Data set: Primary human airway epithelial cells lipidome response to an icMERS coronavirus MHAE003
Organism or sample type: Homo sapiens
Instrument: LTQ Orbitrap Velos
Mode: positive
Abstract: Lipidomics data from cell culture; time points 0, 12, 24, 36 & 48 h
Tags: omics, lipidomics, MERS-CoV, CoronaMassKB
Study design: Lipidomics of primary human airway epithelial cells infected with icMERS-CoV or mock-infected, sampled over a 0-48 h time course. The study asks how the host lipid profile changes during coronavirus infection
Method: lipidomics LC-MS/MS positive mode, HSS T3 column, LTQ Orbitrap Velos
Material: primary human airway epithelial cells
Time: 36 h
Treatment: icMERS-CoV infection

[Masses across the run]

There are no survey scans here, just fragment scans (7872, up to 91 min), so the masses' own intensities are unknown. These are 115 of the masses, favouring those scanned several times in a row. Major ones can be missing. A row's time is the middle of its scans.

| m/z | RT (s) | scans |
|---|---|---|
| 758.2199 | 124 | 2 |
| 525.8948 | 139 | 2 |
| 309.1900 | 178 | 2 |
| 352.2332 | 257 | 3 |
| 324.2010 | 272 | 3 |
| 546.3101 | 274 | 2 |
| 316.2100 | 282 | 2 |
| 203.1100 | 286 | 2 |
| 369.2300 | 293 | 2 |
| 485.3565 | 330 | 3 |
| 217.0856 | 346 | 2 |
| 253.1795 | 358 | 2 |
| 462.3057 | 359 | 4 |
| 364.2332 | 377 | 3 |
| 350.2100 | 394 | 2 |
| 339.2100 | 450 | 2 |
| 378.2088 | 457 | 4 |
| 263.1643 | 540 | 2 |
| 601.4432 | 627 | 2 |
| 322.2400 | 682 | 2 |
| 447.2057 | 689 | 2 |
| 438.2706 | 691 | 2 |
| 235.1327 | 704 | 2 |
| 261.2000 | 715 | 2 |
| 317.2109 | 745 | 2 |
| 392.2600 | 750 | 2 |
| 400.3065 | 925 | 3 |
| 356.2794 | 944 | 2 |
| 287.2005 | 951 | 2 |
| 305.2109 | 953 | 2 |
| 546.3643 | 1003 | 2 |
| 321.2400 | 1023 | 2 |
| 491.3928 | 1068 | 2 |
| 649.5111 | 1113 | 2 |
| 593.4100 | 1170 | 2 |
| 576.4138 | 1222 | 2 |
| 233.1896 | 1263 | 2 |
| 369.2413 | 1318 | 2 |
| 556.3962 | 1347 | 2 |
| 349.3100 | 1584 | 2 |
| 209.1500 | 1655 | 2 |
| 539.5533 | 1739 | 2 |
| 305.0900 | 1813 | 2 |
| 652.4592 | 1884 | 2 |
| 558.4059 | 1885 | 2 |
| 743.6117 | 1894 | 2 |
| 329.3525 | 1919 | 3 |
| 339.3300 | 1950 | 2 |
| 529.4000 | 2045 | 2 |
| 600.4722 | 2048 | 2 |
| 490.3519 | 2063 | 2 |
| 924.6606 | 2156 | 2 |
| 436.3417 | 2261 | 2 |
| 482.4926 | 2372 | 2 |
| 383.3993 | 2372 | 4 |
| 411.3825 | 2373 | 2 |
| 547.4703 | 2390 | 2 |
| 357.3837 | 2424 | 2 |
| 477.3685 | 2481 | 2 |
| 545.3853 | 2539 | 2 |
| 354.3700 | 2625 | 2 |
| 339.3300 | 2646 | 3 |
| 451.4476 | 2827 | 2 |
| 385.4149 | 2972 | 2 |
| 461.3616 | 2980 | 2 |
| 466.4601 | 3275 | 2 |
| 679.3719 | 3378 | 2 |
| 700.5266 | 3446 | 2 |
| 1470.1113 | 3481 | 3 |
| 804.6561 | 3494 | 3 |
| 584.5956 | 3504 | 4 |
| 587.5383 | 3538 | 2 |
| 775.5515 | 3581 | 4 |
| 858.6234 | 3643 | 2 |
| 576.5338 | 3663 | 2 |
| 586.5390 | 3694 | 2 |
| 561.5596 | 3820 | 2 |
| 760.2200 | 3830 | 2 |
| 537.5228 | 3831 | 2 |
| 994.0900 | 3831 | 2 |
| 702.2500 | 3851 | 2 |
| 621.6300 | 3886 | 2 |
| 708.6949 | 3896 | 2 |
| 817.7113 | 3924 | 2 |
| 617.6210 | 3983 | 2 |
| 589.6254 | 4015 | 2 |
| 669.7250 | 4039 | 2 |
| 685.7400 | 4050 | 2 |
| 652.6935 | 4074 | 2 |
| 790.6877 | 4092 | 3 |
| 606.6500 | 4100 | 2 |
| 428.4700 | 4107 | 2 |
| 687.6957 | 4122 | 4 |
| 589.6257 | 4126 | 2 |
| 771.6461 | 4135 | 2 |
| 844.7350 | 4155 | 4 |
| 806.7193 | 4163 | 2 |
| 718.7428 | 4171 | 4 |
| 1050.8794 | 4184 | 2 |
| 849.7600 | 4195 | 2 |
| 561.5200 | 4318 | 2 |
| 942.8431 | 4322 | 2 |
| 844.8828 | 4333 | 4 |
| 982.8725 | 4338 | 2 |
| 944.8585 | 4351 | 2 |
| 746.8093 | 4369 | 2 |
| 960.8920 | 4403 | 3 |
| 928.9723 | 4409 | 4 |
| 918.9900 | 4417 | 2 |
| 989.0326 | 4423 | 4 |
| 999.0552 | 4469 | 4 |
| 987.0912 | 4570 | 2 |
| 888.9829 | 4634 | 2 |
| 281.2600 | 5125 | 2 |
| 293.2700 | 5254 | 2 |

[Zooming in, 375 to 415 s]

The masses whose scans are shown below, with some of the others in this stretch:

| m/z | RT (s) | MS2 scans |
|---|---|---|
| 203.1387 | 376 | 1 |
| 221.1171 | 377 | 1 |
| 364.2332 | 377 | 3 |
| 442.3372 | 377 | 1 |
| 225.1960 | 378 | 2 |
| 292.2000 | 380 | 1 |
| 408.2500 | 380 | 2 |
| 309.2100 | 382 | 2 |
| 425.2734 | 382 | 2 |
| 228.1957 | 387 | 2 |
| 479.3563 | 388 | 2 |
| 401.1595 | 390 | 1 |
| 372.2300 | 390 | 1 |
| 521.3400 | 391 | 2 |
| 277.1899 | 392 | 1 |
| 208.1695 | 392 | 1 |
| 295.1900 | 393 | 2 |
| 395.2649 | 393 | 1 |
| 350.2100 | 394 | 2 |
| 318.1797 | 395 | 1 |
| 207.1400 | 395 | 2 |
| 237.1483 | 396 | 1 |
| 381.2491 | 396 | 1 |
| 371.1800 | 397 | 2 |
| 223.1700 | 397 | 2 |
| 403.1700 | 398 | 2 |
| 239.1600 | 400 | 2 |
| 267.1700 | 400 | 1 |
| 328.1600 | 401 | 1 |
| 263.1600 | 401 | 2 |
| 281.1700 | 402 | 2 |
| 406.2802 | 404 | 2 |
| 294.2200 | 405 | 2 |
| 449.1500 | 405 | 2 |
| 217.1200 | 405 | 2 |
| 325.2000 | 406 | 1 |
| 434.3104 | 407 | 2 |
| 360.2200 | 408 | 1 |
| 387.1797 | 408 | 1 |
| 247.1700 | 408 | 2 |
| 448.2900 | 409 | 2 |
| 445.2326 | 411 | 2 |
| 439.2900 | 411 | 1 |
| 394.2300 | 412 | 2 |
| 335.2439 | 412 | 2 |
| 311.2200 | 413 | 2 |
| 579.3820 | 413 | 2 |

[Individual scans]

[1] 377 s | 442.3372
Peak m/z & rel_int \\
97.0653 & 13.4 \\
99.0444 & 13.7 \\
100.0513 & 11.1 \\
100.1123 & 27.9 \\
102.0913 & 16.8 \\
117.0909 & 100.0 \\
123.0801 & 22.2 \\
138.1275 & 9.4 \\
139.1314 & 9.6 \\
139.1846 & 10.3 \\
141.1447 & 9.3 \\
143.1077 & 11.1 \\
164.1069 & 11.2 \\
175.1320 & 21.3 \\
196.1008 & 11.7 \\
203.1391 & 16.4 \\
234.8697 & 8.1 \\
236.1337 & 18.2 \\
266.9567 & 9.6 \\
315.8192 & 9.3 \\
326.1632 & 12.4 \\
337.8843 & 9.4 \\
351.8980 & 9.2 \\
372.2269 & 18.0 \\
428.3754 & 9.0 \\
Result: Ion formula probably C21H48NO8+.
Fragment ions: 97.0653 C6H9O+ | 99.0444 C5H7O2+ | 117.0909 C6H13O2+ | 123.0801 C8H11O+ | 143.1077 C8H15O2+ | 164.1069 C10H14NO+ | 175.1320 C9H19O3+

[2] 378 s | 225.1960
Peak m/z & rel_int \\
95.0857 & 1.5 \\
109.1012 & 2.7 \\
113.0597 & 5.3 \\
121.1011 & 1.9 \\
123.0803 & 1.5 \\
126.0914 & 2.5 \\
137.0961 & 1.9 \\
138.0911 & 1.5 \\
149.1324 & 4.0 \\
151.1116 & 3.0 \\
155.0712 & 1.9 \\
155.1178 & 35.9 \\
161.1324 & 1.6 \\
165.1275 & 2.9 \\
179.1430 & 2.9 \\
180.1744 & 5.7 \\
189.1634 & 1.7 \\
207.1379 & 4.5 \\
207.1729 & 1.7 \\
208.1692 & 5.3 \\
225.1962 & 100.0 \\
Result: Ion C13H25N2O+, likely [M+H]+ of C13H24N2O; structure open.
Fragment ions: 95.0857 C7H11+ | 109.1012 C8H13+ | 121.1011 C9H13+ | 123.0803 C8H11O+ | 126.0914 C7H12NO+ | 137.0961 C9H13O+ | 138.0911 C8H12NO+ | 149.1324 C11H17+ | 151.1116 C10H15O+ | 155.1178 C8H15N2O+ | 161.1324 C12H17+ | 165.1275 C11H17O+ | 179.1430 C12H19O+ | 180.1744 C12H22N+ | 208.1692 C13H22NO+ | 225.1962 C13H25N2O+ (precursor)

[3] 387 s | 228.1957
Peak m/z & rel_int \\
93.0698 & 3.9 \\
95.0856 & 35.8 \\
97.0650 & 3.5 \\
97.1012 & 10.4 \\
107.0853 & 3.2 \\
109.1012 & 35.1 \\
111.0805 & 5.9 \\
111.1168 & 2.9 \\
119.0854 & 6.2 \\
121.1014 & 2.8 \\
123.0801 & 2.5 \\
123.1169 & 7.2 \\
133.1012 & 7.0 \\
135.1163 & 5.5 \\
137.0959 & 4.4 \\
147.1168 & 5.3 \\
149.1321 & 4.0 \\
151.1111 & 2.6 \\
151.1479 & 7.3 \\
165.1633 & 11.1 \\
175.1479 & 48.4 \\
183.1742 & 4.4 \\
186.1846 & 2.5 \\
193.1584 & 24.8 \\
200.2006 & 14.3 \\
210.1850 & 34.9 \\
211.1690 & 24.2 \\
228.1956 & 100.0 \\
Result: The ion is C13H26NO2+. Likely class: Fatty Acyls.
Fragment ions: 93.0698 C7H9+ | 95.0856 C7H11+ | 97.0650 C6H9O+ | 97.1012 C7H13+ | 107.0853 C8H11+ | 109.1012 C8H13+ | 111.0805 C7H11O+ | 111.1168 C8H15+ | 119.0854 C9H11+ | 121.1014 C9H13+ | 123.0801 C8H11O+ | 123.1169 C9H15+ | 133.1012 C10H13+ | 135.1163 C10H15+ | 147.1168 C11H15+ | 149.1321 C11H17+ | 151.1111 C10H15O+ | 151.1479 C11H19+ | 165.1633 C12H21+ | 175.1479 C13H19+ | 183.1742 C12H23O+ | 186.1846 C11H24NO+ | 193.1584 C13H21O+ | 200.2006 C12H26NO+ | 210.1850 C13H24NO+ | 211.1690 C13H23O2+ | 228.1956 C13H26NO2+ (precursor)

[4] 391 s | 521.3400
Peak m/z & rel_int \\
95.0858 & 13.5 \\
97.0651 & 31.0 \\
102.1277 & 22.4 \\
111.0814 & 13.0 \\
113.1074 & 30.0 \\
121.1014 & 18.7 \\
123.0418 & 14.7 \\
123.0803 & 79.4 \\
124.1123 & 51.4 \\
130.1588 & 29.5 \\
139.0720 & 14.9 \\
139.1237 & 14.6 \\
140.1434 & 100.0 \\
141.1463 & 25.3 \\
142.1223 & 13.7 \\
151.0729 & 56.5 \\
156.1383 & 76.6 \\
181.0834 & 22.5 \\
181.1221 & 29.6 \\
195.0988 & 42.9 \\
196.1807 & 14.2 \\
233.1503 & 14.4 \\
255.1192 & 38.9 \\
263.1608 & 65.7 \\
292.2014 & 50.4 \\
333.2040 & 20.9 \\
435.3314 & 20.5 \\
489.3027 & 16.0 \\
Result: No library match. No formula scored well. Low-mass fragments fit 140.1434 C9H18N+, 139.1237 C8H15N2+, 130.1588 C8H20N+, 124.1123 C8H14N+, 121.1014 C9H13+, 113.1074 C6H13N2+, 111.0814 C7H11O+, 102.1277 C6H16N+, 97.0651 C6H9O+, 95.0858 C7H11+.

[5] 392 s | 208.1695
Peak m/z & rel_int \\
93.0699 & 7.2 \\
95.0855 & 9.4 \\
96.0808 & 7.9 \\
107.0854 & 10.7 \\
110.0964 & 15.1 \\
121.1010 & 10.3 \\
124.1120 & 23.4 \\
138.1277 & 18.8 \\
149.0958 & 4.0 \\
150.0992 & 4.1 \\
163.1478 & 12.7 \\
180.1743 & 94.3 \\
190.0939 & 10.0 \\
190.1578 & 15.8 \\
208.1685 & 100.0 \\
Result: The ion is C13H22NO+.
Fragment ions: 93.0699 C7H9+ | 95.0855 C7H11+ | 96.0808 C6H10N+ | 107.0854 C8H11+ | 110.0964 C7H12N+ | 121.1010 C9H13+ | 124.1120 C8H14N+ | 138.1277 C9H16N+ | 149.0958 C10H13O+ | 163.1478 C12H19+ | 180.1743 C12H22N+ | 190.1578 C13H20N+ | 208.1685 C13H22NO+ (precursor)

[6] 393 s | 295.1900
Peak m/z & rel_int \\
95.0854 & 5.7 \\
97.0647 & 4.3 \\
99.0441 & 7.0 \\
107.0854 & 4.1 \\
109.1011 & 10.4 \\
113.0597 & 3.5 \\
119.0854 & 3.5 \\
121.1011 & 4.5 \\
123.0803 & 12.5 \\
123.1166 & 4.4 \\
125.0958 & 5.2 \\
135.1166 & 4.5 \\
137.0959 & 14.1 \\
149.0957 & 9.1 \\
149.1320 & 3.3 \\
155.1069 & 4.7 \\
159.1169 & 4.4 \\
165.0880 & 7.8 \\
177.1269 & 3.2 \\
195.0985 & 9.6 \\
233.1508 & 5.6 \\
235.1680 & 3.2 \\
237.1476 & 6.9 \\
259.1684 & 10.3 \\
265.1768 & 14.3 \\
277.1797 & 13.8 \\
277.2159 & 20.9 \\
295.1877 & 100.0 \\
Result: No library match. No formula scored well. Neutral losses: H2O to 277.1797, 2 H2O to 259.1684, C6H10O4 to 149.1320. Low-mass fragments fit 159.1169 C12H15+, 149.1320 C11H17+, 135.1166 C10H15+, 123.1166 C9H15+, 121.1011 C9H13+, 119.0854 C9H11+, 109.1011 C8H13+, 107.0854 C8H11+, 95.0854 C7H11+.

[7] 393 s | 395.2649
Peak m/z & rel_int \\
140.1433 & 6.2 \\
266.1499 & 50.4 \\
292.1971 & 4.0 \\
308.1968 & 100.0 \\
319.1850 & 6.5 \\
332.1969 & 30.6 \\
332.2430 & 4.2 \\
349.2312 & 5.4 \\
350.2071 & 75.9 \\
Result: Ion formula probably C20H35N4O4+.
Fragment ions: 140.1433 C9H18N+ | 266.1499 C13H20N3O3+ | 308.1968 C16H26N3O3+ | 332.1969 C18H26N3O3+ | 350.2071 C18H28N3O4+

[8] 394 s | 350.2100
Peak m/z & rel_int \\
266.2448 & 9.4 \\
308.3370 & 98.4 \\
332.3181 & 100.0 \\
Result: Ion formula probably C23H28NO2+. This scan alone may not settle the call. Much of the strong signal is not assigned to this ion.

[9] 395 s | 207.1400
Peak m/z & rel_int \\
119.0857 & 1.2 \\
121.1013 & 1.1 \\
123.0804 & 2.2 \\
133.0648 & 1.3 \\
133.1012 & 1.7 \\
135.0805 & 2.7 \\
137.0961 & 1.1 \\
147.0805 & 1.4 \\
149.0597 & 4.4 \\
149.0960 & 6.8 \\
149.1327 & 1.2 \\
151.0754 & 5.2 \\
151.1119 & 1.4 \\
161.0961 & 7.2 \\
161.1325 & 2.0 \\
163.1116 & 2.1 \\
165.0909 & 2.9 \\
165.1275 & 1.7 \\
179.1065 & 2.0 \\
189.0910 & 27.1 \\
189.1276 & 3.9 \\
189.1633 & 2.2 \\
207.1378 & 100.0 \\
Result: The ion is C13H19O2+.
Fragment ions: 119.0857 C9H11+ | 121.1013 C9H13+ | 123.0804 C8H11O+ | 133.0648 C9H9O+ | 133.1012 C10H13+ | 135.0805 C9H11O+ | 137.0961 C9H13O+ | 147.0805 C10H11O+ | 149.0597 C9H9O2+ | 149.0960 C10H13O+ | 149.1327 C11H17+ | 151.0754 C9H11O2+ | 151.1119 C10H15O+ | 161.0961 C11H13O+ | 161.1325 C12H17+ | 163.1116 C11H15O+ | 165.0909 C10H13O2+ | 165.1275 C11H17O+ | 179.1065 C11H15O2+ | 189.1276 C13H17O+ | 207.1378 C13H19O2+ (precursor)

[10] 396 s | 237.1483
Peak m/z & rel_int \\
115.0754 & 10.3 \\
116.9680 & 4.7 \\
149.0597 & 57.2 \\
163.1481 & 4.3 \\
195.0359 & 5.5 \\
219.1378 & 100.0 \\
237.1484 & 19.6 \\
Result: The ion is C14H21O3+. Likely class: Organooxygen compounds.
Fragment ions: 115.0754 C6H11O2+ | 149.0597 C9H9O2+ | 163.1481 C12H19+ | 219.1378 C14H19O2+ | 237.1484 C14H21O3+ (precursor)

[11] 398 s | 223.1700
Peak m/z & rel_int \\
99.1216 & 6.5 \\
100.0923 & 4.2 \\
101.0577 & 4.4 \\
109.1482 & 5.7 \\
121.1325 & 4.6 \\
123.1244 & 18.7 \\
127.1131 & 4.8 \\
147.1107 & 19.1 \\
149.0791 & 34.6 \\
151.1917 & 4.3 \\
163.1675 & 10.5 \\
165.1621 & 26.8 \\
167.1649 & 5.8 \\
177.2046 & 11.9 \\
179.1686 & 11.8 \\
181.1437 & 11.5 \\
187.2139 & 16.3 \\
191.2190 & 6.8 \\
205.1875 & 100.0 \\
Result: The ion is C14H23O2+. This scan alone may not settle the call. Much of the strong signal is not assigned to this ion.

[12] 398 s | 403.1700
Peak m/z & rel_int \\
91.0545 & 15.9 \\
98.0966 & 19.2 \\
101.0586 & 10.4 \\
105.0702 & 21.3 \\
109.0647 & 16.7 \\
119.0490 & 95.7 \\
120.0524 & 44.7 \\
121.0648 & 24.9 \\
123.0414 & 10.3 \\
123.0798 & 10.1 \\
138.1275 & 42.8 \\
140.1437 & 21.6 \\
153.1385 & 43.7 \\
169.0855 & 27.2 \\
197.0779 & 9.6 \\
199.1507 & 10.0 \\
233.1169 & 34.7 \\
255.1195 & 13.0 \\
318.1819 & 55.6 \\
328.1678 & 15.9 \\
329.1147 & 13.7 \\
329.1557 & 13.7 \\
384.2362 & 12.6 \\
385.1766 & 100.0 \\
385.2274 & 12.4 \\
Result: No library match. No formula scored well. Low-mass fragments fit 153.1385 C9H17N2+, 140.1437 C9H18N+, 138.1275 C9H16N+, 105.0702 C8H9+, 98.0966 C6H12N+, 91.0545 C7H7+.

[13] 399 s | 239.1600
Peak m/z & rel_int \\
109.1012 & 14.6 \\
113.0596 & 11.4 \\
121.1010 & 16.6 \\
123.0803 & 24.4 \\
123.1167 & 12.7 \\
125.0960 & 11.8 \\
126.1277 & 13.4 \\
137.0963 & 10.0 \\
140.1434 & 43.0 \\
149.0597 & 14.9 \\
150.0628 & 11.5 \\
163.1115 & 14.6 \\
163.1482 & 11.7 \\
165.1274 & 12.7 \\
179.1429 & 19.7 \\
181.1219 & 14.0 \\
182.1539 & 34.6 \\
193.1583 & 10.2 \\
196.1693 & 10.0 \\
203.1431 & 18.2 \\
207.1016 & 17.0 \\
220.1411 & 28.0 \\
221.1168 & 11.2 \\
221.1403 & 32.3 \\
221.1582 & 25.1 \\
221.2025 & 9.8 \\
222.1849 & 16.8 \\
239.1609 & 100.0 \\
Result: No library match. No formula scored well.

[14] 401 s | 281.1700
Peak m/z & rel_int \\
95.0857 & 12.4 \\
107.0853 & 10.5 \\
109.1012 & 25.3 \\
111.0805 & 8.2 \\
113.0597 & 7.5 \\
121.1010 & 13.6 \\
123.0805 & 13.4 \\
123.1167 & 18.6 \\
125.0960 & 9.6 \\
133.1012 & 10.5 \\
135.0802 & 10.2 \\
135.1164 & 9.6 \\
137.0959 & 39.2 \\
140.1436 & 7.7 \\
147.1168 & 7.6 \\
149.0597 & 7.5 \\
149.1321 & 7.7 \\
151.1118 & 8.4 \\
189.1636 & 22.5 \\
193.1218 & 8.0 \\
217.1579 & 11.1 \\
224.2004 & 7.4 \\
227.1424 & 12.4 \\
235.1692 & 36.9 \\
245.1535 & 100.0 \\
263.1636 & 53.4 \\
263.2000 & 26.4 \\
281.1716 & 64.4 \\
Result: Ion formula probably C14H26NaO4+. The call may need more than this one scan.

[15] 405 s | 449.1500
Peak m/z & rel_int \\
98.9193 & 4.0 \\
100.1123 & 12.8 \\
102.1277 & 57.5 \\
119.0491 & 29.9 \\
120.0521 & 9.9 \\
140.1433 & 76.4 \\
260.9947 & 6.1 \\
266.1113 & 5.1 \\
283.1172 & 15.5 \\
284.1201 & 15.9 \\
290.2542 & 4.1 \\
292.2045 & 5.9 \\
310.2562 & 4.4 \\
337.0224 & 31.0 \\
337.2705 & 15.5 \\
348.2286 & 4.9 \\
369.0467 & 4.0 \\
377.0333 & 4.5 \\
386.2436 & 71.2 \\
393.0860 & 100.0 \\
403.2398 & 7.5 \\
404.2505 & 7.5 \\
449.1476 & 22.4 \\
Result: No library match. No formula scored well. Low-mass fragments fit 140.1433 C9H18N+, 102.1277 C6H16N+, 100.1123 C6H14N+.

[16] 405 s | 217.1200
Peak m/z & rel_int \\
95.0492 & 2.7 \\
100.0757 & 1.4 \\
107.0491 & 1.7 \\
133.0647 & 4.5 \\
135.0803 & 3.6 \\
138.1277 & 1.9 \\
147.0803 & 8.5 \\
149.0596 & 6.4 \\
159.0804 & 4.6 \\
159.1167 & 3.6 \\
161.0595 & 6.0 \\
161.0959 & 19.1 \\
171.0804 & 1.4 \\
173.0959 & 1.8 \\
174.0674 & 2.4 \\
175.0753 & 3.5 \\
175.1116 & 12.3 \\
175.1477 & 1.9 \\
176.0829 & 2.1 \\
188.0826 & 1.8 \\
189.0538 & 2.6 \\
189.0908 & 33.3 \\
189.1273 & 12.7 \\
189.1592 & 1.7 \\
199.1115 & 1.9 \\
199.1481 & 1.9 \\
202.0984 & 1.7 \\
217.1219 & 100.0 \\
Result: Ion C14H17O2+, likely [M+H]+ of C14H16O2; structure open.
Fragment ions: 95.0492 C6H7O+ | 107.0491 C7H7O+ | 133.0647 C9H9O+ | 135.0803 C9H11O+ | 147.0803 C10H11O+ | 149.0596 C9H9O2+ | 159.0804 C11H11O+ | 159.1167 C12H15+ | 161.0595 C10H9O2+ | 161.0959 C11H13O+ | 171.0804 C12H11O+ | 173.0959 C12H13O+ | 175.0753 C11H11O2+ | 175.1116 C12H15O+ | 189.0908 C12H13O2+ | 189.1273 C13H17O+ | 199.1115 C14H15O+ | 217.1219 C14H17O2+ (precursor)

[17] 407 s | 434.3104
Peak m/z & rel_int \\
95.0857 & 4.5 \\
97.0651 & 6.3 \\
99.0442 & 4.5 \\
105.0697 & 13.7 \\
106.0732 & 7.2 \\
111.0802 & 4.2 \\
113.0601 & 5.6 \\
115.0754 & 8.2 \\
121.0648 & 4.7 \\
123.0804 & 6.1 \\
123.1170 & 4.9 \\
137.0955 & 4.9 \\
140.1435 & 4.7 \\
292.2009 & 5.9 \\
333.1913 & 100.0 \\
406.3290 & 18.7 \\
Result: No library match. Tentative formulas, best first: C22H44NO7+ 0.30. Low-mass fragments fit 113.0601 C6H9O2+, 105.0697 C8H9+.

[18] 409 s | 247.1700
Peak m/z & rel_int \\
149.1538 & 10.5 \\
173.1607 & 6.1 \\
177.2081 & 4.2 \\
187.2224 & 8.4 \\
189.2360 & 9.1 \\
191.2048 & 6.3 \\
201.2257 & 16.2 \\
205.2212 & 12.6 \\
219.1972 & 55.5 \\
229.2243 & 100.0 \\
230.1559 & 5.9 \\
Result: Ion formula probably C16H23O2+. This scan alone may not settle the call. Much of the strong signal is not assigned to this ion.

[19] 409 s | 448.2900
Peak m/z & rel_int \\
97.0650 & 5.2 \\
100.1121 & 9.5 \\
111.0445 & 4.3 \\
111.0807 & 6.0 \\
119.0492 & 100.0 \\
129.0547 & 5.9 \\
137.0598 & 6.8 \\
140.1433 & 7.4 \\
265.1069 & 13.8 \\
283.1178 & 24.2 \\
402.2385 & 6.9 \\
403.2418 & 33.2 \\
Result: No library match. No formula scored well. Low-mass fragments fit 140.1433 C9H18N+, 100.1121 C6H14N+.

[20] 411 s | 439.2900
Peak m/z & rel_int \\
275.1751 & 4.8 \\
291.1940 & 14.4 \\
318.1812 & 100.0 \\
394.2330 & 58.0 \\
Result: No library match. Tentative formulas, best first: C22H39N4O5+ 0.17. Neutral losses: C2H7N to 394.2330.

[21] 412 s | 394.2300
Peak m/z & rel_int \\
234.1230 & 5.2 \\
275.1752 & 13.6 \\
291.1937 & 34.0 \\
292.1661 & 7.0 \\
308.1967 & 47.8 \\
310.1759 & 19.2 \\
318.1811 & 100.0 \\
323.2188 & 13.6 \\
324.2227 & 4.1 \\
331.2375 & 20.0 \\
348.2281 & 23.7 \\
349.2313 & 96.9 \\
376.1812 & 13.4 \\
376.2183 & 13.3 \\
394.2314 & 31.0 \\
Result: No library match. Tentative formulas, best first: C18H33N3NaO5+ 0.11.

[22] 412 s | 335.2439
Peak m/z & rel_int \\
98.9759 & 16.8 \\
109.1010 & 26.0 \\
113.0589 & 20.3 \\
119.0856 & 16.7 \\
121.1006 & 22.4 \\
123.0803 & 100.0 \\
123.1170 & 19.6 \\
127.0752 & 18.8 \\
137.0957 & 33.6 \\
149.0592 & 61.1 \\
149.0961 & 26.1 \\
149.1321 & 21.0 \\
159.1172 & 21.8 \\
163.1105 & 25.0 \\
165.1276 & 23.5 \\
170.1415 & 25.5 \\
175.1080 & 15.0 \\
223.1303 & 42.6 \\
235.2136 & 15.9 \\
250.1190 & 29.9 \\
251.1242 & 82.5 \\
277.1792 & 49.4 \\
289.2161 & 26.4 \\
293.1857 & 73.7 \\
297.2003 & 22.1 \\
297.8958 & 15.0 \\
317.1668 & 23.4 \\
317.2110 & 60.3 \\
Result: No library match. No formula scored well. Low-mass fragments fit 159.1172 C12H15+, 149.1321 C11H17+, 123.1170 C9H15+, 121.1006 C9H13+, 119.0856 C9H11+, 109.1010 C8H13+.

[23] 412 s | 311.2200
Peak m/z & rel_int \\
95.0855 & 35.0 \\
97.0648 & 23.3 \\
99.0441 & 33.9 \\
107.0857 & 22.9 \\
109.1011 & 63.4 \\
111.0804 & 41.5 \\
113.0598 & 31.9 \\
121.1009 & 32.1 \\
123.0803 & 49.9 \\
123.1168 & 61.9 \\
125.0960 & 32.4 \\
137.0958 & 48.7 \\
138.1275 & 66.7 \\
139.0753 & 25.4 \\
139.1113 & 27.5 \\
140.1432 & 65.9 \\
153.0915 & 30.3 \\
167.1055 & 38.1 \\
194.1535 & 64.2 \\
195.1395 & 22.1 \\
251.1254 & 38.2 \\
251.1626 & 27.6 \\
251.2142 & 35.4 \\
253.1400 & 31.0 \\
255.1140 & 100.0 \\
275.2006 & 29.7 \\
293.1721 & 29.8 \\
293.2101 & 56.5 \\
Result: The ion is C18H31O4+. This scan alone may not settle the call.
Fragment ions: 95.0855 C7H11+ | 97.0648 C6H9O+ | 99.0441 C5H7O2+ | 107.0857 C8H11+ | 109.1011 C8H13+ | 111.0804 C7H11O+ | 113.0598 C6H9O2+ | 121.1009 C9H13+ | 123.0803 C8H11O+ | 123.1168 C9H15+ | 125.0960 C8H13O+ | 137.0958 C9H13O+ | 139.0753 C8H11O2+ | 139.1113 C9H15O+ | 153.0915 C9H13O2+ | 167.1055 C10H15O2+ | 251.1626 C15H23O3+ | 275.2006 C18H27O2+ | 293.2101 C18H29O3+

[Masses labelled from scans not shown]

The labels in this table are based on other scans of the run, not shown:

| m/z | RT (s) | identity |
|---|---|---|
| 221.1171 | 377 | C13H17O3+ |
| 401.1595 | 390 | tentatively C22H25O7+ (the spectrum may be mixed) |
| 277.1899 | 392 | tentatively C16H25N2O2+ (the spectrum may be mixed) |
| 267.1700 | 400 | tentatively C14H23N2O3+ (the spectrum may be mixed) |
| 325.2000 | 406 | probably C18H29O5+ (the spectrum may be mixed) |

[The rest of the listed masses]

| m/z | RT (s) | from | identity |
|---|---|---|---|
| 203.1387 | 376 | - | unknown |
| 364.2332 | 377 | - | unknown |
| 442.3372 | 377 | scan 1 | tentatively C21H48NO8+ |
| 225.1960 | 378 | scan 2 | probably C13H24N2O [M+H]+ |
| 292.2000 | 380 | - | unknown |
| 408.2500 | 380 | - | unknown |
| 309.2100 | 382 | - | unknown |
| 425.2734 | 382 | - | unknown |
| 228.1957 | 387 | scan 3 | C13H26NO2+ |
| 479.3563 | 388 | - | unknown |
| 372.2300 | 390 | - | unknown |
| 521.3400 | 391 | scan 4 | unknown |
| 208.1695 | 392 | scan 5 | C13H22NO+ |
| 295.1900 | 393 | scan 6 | unknown |
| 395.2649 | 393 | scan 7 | tentatively C20H35N4O4+ |
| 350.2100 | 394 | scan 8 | tentatively C23H28NO2+ (the spectrum may be mixed) |
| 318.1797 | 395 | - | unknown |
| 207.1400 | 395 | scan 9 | C13H19O2+ |
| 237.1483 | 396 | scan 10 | C14H21O3+ |
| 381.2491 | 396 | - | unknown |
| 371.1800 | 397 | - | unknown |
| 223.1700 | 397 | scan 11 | probably C14H23O2+ (the spectrum may be mixed) |
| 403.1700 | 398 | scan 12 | unknown |
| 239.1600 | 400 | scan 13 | unknown |
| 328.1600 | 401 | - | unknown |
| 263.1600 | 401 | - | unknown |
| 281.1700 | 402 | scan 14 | tentatively C14H26NaO4+ |
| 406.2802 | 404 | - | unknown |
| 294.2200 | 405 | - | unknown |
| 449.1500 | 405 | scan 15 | unknown |
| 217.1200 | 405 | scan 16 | probably C14H16O2 [M+H]+ |
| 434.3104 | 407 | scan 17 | unknown |
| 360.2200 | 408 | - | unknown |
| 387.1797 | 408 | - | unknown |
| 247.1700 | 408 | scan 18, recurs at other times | tentatively C16H23O2+ (the spectrum may be mixed) (perhaps background, or a peak's tail) |
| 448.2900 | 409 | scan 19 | unknown |
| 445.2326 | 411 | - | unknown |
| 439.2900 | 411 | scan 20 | unknown |
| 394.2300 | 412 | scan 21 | unknown |
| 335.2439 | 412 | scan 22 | unknown |
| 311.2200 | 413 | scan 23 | probably C18H31O4+ |
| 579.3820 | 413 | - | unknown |